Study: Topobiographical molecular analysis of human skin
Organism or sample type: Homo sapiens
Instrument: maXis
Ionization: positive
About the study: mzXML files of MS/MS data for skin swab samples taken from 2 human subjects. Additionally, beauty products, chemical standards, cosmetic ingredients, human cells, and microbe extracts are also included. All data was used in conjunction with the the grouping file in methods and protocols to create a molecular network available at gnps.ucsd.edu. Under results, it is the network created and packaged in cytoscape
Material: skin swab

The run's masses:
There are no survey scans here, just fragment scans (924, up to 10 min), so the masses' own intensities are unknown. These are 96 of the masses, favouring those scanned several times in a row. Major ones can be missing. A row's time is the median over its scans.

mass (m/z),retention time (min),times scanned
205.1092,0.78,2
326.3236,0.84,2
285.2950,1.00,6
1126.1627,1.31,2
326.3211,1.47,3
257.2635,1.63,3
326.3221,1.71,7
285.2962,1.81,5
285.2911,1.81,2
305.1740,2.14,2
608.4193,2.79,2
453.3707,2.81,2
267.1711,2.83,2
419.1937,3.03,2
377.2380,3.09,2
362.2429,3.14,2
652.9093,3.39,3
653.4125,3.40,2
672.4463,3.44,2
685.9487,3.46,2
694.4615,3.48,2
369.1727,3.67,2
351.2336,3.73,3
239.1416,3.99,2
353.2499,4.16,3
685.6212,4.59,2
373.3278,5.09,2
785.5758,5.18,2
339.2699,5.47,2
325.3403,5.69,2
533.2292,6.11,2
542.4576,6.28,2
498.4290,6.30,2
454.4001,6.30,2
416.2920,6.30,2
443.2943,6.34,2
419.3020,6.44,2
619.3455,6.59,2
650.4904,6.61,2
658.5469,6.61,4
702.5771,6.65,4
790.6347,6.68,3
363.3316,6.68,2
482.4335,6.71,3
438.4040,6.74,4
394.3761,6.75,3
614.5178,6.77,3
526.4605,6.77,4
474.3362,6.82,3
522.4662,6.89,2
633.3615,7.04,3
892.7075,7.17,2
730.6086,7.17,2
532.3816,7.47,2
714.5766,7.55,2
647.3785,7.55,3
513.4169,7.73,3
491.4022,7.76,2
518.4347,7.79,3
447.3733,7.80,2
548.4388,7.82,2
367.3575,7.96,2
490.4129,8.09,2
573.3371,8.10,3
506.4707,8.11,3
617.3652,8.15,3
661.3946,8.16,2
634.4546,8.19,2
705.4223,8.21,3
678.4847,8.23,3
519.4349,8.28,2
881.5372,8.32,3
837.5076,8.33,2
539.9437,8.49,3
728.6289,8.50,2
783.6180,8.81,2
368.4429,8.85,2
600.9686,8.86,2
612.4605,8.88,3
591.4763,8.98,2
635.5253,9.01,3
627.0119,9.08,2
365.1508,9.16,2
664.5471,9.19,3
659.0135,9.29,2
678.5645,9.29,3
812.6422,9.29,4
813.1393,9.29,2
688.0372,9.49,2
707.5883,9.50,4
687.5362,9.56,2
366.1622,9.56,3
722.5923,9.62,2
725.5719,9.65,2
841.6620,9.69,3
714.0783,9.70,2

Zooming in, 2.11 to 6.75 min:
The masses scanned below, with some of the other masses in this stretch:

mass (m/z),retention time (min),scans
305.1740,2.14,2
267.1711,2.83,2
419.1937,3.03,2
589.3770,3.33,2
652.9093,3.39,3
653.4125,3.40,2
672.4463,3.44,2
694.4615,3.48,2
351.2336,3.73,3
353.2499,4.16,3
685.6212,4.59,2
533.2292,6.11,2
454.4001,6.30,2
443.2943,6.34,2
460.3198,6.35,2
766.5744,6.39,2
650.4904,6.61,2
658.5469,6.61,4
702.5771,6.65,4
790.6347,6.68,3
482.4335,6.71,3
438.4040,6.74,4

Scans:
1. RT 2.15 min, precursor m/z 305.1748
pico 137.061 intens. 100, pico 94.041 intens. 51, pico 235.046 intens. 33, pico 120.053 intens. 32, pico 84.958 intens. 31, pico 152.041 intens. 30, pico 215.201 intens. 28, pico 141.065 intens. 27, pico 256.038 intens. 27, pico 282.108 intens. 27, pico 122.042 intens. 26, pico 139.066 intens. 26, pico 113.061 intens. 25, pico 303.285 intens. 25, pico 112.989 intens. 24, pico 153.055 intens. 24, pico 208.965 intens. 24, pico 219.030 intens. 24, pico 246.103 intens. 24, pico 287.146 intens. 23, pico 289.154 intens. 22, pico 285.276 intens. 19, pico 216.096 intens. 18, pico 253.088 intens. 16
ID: Ion formula probably C18H25O4+. This scan alone may not settle the call.

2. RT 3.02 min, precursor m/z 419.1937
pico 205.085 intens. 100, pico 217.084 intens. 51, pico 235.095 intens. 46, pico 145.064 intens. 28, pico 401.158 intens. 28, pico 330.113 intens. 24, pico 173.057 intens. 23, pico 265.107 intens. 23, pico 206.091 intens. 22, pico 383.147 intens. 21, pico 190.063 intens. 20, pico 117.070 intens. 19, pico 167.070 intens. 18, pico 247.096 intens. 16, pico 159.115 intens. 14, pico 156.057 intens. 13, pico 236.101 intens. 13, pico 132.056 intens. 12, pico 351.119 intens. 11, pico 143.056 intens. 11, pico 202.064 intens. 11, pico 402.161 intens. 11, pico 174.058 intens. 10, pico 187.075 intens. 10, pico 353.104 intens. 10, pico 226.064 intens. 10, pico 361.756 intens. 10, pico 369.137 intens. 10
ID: Reads as metal adduct ion. Confidence 0.56.

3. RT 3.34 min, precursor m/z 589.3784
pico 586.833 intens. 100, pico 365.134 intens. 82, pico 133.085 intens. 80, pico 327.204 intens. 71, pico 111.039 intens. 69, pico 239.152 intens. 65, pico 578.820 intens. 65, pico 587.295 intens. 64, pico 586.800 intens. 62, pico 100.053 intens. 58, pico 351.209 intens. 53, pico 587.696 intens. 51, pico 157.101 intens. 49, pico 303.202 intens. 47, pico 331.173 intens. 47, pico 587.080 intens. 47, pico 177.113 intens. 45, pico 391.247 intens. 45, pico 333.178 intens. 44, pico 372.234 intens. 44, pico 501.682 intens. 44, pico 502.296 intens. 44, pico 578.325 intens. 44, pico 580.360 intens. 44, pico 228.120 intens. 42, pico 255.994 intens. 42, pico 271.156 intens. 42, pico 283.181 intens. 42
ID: Ion formula probably C28H61O8S2+. This spectrum alone may not be enough to confirm it.

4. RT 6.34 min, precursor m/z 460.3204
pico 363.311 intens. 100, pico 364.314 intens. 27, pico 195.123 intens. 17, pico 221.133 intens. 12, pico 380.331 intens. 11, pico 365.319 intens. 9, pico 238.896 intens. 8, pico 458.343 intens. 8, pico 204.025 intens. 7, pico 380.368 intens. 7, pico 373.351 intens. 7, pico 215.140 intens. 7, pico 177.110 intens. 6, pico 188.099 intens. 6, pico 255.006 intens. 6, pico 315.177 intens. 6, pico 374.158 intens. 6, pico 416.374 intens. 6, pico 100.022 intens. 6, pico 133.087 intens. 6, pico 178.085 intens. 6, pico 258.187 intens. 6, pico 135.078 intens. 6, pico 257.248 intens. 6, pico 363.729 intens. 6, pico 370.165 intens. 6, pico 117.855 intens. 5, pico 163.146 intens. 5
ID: Ion formula probably C22H47NNaO7+. Another ion of the same compound would help confirm this. Confidence 0.81.
Peak formulas, by exact mass: 133.087: C6H13O3+ | 177.110: C8H17O4+ | 195.123: C8H19O5+ | 257.248: C16H33O2+ | 315.177: C14H28NaO6+ | 363.311: C20H43O5+ (C2H4NNaO2 lost)

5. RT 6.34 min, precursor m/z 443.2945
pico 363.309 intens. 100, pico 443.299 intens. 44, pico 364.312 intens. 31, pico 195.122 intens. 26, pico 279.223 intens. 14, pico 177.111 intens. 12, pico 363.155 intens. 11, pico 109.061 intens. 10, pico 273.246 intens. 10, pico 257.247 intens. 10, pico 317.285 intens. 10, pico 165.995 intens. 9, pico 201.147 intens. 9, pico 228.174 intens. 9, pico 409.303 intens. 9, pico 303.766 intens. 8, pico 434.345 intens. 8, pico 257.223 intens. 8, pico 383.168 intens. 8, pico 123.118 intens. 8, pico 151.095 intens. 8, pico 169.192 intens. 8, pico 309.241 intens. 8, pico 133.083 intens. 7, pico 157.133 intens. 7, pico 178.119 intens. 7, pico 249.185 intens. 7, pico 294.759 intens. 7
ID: Likely formula C22H44O7 ([M+Na]+, ion C22H44NaO7+). Another ion of the same compound would help confirm this. Confidence 0.78.
Peak formulas, by exact mass: 109.061: C5H10NaO+ | 123.118: C9H15+ | 151.095: C6H15O4+ | 177.111: C8H17O4+ | 195.122: C8H19O5+ | 201.147: C11H21O3+ | 257.223: C19H29+ | 257.247: C16H33O2+ | 363.309: C20H43O5+ (C2HNaO2 lost) | 443.299: C22H44NaO7+ (precursor)

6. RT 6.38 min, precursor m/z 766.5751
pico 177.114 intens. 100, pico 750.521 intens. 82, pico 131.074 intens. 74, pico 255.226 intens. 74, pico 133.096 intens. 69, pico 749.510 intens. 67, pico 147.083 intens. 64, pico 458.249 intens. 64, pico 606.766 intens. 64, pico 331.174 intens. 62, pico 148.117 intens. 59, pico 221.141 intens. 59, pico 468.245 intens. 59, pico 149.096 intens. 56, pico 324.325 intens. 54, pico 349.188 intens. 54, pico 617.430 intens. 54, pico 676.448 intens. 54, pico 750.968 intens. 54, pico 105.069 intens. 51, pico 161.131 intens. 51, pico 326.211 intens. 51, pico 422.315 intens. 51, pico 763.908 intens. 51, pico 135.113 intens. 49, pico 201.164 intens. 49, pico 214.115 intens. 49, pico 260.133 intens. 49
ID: Ion formula probably C44H81NO7P+.

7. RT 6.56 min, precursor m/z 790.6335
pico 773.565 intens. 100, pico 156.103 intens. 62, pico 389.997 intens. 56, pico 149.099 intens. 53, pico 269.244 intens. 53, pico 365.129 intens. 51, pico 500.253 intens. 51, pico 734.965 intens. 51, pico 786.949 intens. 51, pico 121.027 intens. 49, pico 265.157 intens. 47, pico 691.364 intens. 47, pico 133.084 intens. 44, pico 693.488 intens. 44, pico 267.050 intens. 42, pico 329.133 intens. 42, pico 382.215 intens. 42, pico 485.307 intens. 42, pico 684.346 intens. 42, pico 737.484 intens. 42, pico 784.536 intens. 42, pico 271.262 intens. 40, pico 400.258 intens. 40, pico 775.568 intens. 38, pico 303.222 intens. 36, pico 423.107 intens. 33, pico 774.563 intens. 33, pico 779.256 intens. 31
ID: Ion formula probably C44H89NO8P+. This scan alone may not settle the call.

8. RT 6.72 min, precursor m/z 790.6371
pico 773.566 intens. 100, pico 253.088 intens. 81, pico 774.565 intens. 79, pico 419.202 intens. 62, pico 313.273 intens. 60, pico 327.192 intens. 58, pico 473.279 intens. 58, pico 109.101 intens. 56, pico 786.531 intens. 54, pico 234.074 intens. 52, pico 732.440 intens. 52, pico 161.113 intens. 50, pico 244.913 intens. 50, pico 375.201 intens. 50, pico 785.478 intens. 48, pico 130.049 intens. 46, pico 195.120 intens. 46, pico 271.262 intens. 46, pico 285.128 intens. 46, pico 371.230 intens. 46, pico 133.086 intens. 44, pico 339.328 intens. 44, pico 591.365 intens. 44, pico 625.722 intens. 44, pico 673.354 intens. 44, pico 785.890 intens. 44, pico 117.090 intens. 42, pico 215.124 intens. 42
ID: Ion formula probably C44H89NO8P+. This scan alone may not settle the call.

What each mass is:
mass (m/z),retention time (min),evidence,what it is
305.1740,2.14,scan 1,tentatively C18H25O4+
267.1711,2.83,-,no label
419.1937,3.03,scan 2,probably a metal adduct ion
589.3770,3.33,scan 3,"tentatively C28H61O8S2+, in a PEG-type series, so probably a contaminant"
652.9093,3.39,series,"probably a PEG-type polymer or detergent, in a series with steps of C2H4O"
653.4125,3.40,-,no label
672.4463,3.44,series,"probably a PEG-type polymer or detergent, in a series with steps of C2H4O"
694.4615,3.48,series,"probably a PEG-type polymer or detergent, in a series with steps of C2H4O"
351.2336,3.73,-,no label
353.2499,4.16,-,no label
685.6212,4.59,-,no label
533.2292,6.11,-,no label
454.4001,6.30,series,"probably a PEG-type polymer or detergent, in a series with steps of C2H4O"
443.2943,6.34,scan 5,probably C22H44O7 [M+Na]+
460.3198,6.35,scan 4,tentatively C22H47NNaO7+
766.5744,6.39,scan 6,tentatively C44H81NO7P+
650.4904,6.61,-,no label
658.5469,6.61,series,"probably a PEG-type polymer or detergent, in a series with steps of C2H4O"
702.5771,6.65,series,"probably a PEG-type polymer or detergent, in a series with steps of C2H4O"
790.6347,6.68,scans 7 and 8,tentatively C44H89NO8P+
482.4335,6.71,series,"probably a PEG-type polymer or detergent, in a series with steps of C2H4O"
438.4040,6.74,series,"probably a PEG-type polymer or detergent, in a series with steps of C2H4O"